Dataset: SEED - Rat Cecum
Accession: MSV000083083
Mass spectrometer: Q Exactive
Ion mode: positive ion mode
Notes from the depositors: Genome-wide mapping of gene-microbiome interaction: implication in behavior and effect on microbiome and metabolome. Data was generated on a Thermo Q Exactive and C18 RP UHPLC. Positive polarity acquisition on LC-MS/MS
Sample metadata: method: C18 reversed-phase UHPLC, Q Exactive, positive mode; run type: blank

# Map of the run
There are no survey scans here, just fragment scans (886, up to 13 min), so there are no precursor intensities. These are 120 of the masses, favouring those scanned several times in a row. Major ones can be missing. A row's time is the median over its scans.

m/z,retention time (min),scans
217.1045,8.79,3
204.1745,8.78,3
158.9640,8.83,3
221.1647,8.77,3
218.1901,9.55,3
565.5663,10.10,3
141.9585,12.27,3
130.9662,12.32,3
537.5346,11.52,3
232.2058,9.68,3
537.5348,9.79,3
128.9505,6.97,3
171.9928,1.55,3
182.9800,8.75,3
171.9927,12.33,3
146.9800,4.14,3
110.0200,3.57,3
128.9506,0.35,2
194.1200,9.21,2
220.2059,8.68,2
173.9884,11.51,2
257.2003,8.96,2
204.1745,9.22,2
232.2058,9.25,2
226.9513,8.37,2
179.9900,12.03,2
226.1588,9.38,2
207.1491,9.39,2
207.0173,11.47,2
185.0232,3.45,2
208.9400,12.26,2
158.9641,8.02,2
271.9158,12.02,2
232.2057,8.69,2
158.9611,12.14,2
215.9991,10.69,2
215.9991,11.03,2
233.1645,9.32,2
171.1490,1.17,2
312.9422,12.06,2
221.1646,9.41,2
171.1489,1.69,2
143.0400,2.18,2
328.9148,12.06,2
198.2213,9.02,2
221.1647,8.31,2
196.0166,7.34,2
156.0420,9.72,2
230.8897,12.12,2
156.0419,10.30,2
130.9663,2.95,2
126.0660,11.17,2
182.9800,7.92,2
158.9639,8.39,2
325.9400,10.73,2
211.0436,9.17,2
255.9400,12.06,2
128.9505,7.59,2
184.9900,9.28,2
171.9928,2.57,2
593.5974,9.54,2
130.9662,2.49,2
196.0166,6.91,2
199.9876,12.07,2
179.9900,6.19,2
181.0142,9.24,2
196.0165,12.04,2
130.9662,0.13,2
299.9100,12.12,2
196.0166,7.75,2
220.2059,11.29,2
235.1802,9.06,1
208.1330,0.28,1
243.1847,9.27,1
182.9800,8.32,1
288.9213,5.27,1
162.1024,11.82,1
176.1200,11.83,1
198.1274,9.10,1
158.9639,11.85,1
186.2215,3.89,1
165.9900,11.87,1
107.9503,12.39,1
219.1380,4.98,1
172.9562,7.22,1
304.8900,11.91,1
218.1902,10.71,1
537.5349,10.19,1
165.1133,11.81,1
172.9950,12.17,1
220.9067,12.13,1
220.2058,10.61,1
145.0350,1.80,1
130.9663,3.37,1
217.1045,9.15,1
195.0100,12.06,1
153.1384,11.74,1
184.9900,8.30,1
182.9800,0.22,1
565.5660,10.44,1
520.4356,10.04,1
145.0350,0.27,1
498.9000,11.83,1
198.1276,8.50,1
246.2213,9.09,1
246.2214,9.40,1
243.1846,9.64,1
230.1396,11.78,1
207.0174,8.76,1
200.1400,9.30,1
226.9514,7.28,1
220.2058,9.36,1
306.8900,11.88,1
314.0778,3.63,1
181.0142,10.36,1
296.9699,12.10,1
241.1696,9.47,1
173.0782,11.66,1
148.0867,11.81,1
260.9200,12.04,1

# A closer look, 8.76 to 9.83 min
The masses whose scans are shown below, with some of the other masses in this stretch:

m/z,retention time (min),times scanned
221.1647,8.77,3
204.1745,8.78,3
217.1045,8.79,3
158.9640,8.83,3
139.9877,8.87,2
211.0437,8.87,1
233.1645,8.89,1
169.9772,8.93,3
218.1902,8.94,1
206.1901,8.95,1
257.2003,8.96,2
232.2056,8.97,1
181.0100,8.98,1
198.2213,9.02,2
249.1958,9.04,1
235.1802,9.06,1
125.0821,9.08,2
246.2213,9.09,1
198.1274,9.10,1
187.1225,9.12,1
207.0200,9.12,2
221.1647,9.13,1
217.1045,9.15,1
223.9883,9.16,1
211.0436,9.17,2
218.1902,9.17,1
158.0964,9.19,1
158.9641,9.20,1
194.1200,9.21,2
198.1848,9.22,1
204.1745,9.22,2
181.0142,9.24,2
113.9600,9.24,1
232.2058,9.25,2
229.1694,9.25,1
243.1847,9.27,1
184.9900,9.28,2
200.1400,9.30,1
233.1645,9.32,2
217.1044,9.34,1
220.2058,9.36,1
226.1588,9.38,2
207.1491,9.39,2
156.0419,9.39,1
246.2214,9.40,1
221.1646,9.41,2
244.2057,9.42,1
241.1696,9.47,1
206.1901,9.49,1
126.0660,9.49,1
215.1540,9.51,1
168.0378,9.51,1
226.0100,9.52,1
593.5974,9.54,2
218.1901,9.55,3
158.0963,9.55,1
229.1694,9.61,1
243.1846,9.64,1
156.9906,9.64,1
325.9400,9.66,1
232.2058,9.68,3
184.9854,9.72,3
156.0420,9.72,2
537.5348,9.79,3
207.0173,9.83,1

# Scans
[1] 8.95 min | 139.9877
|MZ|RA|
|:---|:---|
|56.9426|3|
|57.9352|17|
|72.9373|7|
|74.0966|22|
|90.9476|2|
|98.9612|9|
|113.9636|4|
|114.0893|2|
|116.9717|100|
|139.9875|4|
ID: Likely inorganic or metal-containing ion.

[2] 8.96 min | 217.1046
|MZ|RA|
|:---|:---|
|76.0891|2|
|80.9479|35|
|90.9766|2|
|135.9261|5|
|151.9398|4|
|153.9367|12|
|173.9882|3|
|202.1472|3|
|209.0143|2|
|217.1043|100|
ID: Likely inorganic or metal-containing ion.

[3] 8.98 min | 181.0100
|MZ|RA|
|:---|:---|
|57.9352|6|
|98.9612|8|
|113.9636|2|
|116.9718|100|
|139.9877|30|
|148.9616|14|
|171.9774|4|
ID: Likely inorganic or metal-containing ion.

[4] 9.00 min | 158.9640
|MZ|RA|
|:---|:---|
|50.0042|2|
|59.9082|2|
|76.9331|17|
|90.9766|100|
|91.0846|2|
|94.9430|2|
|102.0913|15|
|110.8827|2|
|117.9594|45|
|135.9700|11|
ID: Likely salt cluster ion.

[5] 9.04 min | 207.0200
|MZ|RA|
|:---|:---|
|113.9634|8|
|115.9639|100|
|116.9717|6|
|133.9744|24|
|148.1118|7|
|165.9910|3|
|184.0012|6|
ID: Likely inorganic or metal-containing ion. This scan alone may not settle the call.

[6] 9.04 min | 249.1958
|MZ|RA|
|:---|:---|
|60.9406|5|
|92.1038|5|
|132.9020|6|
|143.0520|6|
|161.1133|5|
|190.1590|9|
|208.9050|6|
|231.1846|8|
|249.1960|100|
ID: Best ion formula, uncertain: C15H25N2O+.

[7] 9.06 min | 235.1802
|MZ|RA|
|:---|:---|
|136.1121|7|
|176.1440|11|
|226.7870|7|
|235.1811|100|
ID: Ion C14H23N2O+, likely [M+H]+ of C14H22N2O; structure open.
Assigned peaks: 136.1121 C9H14N+ (loss of C5H9NO) | 176.1440 C12H18N+ (loss of C2H5NO) | 235.1811 C14H23N2O+ precursor

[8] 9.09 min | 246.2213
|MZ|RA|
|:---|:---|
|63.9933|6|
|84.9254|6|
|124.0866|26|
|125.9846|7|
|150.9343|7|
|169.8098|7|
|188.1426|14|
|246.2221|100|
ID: Ion formula C17H28N+; adduct and structure open. This scan alone may not settle the call.

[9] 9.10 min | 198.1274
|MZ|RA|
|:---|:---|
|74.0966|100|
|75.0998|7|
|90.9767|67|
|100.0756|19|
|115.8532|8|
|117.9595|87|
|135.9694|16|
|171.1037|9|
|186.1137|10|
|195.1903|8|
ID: Best ion formula, uncertain: C14H16N+. This scan alone may not settle the call. Some main peaks are unassigned, so the spectrum may be mixed.

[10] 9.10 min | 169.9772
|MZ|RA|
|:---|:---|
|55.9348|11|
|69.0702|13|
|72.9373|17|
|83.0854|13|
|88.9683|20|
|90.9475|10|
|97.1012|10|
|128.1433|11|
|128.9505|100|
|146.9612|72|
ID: Likely inorganic or metal-containing ion.

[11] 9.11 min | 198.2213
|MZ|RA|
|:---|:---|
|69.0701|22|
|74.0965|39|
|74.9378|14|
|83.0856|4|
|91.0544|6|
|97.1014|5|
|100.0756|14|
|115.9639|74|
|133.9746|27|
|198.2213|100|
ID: Ion C13H28N+, likely [M+H]+ of C13H27N; structure open.

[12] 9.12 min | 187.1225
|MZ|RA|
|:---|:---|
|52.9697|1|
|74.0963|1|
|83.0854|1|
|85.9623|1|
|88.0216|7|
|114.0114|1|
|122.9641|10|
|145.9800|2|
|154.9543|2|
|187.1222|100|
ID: Best ion formula, uncertain: C12H15N2+. Another ion of the same compound would help confirm this.

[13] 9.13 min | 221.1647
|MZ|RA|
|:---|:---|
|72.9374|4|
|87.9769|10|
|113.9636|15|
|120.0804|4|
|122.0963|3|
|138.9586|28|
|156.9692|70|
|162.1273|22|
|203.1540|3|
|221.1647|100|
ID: Likely inorganic or metal-containing ion.

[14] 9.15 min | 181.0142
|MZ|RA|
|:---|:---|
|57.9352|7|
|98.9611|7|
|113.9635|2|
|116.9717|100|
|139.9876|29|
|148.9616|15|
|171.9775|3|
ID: Likely inorganic or metal-containing ion.

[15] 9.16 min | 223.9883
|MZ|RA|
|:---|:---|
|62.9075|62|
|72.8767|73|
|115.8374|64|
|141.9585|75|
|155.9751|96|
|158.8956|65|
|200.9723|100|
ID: Likely inorganic or metal-containing ion.

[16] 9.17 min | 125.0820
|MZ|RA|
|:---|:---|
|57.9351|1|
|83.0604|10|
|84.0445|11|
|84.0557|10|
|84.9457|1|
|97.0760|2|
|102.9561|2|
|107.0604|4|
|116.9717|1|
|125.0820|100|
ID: Best ion formula, uncertain: C5H9N4+.
Assigned peaks: 83.0604 C4H7N2+ (loss of CH2N2) | 84.0557 C3H6N3+ (loss of C2H3N) | 125.0820 C5H9N4+ precursor

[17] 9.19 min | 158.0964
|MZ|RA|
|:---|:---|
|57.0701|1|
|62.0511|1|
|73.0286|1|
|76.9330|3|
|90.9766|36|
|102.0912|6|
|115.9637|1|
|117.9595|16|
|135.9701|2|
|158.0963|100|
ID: Likely inorganic or metal-containing ion. This scan alone may not settle the call.

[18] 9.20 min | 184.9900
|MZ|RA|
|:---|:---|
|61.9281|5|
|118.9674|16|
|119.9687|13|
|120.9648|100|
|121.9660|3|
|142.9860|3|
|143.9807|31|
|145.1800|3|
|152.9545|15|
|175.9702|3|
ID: Likely inorganic or metal-containing ion.

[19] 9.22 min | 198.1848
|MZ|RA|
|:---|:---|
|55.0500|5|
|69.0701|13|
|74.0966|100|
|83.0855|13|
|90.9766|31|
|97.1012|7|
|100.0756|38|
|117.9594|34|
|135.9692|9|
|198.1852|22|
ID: Ion C12H24NO+, likely [M+H]+ of C12H23NO; structure open.
Assigned peaks: 69.0701 C5H9+ | 74.0966 C4H12N+ | 83.0855 C6H11+ | 97.1012 C7H13+ | 100.0756 C5H10NO+ (loss of C7H14) | 198.1852 C12H24NO+ precursor

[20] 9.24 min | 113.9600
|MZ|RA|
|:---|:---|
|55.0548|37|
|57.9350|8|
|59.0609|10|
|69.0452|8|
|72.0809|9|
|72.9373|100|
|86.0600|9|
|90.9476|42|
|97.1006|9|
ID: Likely inorganic or metal-containing ion.

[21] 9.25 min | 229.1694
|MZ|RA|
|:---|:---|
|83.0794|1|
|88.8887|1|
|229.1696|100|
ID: Best ion formula, uncertain: C15H21N2+. This scan alone may not settle the call.

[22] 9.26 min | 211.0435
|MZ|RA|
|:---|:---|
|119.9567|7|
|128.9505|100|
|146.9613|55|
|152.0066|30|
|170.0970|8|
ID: Likely inorganic or metal-containing ion.

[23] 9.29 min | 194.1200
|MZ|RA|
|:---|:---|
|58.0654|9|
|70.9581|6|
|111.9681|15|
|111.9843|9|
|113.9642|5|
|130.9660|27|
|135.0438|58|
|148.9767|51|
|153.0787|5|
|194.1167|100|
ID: Ion C11H16NO2+, likely [M+H]+ of C11H15NO2; structure open.

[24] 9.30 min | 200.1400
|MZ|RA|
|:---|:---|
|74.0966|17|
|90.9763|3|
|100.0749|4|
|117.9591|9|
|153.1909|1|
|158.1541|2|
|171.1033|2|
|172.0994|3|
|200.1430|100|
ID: No confident match or formula.

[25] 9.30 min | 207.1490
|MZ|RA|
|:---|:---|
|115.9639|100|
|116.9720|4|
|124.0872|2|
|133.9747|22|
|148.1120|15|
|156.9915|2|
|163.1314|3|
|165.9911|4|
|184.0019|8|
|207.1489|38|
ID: Best ion formula, uncertain: C12H19N2O+. Another ion of the same compound would help confirm this.

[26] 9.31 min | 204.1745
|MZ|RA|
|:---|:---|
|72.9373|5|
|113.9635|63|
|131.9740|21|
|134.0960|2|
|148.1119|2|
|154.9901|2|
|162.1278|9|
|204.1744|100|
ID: Best ion formula, uncertain: C14H22N+. This scan alone may not settle the call.

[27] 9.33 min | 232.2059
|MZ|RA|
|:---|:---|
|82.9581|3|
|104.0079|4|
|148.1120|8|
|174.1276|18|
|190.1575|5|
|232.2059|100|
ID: Ion C16H26N+, likely [M+H]+ of C16H25N; structure open.
Assigned peaks: 148.1120 C10H14N+ (loss of C6H12) | 174.1276 C12H16N+ (loss of C4H10) | 232.2059 C16H26N+ precursor

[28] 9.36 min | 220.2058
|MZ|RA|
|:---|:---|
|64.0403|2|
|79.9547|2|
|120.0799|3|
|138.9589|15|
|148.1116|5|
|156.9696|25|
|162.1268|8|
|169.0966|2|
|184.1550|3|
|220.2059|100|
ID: Ion formula C15H26N+; adduct and structure open. This scan alone may not settle the call.

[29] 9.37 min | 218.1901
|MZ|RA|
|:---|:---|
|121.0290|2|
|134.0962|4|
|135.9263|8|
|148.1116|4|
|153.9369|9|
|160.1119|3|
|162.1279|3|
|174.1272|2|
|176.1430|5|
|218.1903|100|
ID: Best ion formula, uncertain: C15H24N+.

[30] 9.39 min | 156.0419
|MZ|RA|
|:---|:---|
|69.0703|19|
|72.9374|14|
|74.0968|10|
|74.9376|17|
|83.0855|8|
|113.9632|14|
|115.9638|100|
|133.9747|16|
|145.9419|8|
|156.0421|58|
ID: Likely inorganic or metal-containing ion. This scan alone may not settle the call.

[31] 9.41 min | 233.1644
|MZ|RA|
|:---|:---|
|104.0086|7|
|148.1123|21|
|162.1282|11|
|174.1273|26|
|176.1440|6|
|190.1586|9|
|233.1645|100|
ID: Ion C14H21N2O+, likely [M+H]+ of C14H20N2O; structure open.
Assigned peaks: 148.1123 C10H14N+ (loss of C4H7NO) | 162.1282 C11H16N+ (loss of C3H5NO) | 174.1273 C12H16N+ (loss of C2H5NO) | 176.1440 C12H18N+ (loss of C2H3NO) | 190.1586 C13H20N+ (loss of HNCO) | 233.1645 C14H21N2O+ precursor

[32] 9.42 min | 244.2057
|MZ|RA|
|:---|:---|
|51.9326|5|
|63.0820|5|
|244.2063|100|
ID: Best ion formula, uncertain: C17H26N+. This scan alone may not settle the call.

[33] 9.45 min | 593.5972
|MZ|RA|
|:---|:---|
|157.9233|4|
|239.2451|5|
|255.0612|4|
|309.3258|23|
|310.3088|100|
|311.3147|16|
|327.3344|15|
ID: Ion formula C38H77N2O2+; adduct and structure open.

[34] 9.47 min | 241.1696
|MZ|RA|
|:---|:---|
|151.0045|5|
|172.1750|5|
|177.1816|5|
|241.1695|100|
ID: Best ion formula, uncertain: C16H21N2+. This scan alone may not settle the call.

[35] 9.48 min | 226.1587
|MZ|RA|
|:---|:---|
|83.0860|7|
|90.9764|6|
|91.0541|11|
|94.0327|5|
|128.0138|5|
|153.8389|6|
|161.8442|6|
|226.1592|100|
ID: Best ion formula, uncertain: C16H20N+.

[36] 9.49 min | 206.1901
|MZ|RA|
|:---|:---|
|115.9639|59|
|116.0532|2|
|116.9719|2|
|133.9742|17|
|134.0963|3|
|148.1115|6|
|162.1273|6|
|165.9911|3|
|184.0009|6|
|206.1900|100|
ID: Not annotated.

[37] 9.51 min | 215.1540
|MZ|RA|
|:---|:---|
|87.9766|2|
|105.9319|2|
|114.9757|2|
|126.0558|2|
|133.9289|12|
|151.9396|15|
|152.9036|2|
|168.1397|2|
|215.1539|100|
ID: Best ion formula, uncertain: C14H19N2+. Another ion of the same compound would help confirm this.

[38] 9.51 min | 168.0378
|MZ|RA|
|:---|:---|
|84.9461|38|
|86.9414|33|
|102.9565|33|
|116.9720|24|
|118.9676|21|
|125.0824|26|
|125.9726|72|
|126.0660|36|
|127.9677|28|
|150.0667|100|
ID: Likely inorganic or metal-containing ion. This scan alone may not settle the call.

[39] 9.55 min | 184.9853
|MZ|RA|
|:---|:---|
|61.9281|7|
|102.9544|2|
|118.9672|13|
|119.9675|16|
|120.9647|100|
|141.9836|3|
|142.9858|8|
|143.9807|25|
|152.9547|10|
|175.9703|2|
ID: Likely inorganic or metal-containing ion.

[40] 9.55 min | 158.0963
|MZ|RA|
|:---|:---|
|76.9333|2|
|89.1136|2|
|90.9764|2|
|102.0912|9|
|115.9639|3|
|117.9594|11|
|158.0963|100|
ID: Likely inorganic or metal-containing ion. This scan alone may not settle the call.

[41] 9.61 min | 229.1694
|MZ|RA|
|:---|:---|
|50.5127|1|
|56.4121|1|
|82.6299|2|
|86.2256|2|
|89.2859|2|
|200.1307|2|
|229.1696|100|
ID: Best ion formula, uncertain: C15H21N2+. This scan alone may not settle the call.

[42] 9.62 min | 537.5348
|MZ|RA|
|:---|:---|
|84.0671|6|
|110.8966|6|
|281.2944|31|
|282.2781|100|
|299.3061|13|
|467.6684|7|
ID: [M+H]+ of C34H68N2O2; probably N-[2-(hexadecanoylamino)ethyl]hexadecanamide, CCCCCCCCCCCCCCCC(=O)NCCNC(=O)CCCCCCCCCCCCCCC or a near isomer.
Assigned peaks: 281.2944 C18H37N2+ | 282.2781 C18H36NO+ | 299.3061 C18H39N2O+

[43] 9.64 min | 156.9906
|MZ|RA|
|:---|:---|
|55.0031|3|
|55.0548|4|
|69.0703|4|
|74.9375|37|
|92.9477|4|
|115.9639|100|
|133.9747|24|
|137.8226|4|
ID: Likely inorganic or metal-containing ion.

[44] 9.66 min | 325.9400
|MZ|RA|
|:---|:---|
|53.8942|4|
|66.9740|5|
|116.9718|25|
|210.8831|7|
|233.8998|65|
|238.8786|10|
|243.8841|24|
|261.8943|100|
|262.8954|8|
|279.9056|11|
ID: Likely inorganic or metal-containing ion.

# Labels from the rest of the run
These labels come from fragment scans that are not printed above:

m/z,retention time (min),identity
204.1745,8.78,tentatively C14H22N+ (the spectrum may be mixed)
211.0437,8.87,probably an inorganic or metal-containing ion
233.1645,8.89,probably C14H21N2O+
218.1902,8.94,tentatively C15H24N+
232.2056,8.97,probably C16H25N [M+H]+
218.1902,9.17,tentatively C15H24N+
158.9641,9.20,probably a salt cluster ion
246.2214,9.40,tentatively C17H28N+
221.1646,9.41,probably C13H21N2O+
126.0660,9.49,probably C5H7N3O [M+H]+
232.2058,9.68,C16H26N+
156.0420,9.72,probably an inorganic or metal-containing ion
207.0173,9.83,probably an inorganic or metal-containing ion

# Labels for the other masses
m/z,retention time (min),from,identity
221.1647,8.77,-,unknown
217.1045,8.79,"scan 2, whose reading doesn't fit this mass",unknown
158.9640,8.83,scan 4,probably a salt cluster ion
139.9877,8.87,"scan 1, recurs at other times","probably an inorganic or metal-containing ion (perhaps background, or a peak's tail)"
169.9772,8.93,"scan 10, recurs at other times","probably an inorganic or metal-containing ion (perhaps background, or a peak's tail)"
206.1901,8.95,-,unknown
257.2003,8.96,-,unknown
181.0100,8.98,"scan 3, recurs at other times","probably an inorganic or metal-containing ion (perhaps background, or a peak's tail)"
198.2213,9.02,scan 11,probably C13H27N [M+H]+
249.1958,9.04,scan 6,tentatively C15H25N2O+
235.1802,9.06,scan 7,probably C14H22N2O [M+H]+
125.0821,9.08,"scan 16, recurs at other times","tentatively C5H9N4+ (perhaps background, or a peak's tail)"
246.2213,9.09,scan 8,probably C17H28N+
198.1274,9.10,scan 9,tentatively C14H16N+ (the spectrum may be mixed)
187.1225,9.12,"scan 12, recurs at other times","tentatively C12H15N2+ (perhaps background, or a peak's tail)"
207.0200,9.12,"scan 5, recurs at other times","probably an inorganic or metal-containing ion (perhaps background, or a peak's tail)"
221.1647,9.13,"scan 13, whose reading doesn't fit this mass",unknown
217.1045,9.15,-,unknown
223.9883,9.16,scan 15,probably an inorganic or metal-containing ion
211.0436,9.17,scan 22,probably an inorganic or metal-containing ion
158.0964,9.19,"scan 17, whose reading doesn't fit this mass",unknown
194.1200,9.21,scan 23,probably C11H15NO2 [M+H]+
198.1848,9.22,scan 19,probably C12H23NO [M+H]+
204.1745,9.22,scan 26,tentatively C14H22N+
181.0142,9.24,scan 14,probably an inorganic or metal-containing ion
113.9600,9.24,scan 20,probably an inorganic or metal-containing ion
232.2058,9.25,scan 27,probably C16H25N [M+H]+
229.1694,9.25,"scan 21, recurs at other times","tentatively C15H21N2+ (perhaps background, or a peak's tail)"
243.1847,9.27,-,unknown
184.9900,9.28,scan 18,probably an inorganic or metal-containing ion
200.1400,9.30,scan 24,unknown
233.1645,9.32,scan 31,probably C14H20N2O [M+H]+
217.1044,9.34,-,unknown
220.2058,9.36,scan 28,probably C15H26N+
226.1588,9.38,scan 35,tentatively C16H20N+
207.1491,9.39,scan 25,tentatively C12H19N2O+
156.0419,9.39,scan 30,probably an inorganic or metal-containing ion
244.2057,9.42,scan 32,tentatively C17H26N+
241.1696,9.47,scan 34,tentatively C16H21N2+
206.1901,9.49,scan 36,unknown
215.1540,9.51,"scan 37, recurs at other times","tentatively C14H19N2+ (perhaps background, or a peak's tail)"
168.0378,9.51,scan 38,probably an inorganic or metal-containing ion
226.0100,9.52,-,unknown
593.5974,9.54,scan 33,probably C38H77N2O2+
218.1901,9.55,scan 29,tentatively C15H24N+
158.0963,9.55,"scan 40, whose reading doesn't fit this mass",unknown
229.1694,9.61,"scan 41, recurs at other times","tentatively C15H21N2+ (perhaps background, or a peak's tail)"
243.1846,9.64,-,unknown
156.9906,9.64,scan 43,probably an inorganic or metal-containing ion
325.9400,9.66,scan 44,probably an inorganic or metal-containing ion
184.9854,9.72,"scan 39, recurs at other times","probably an inorganic or metal-containing ion (perhaps background, or a peak's tail)"
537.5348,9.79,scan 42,"likely N-[2-(hexadecanoylamino)ethyl]hexadecanamide or an isomer, C34H68N2O2 [M+H]+, usually a lab contaminant"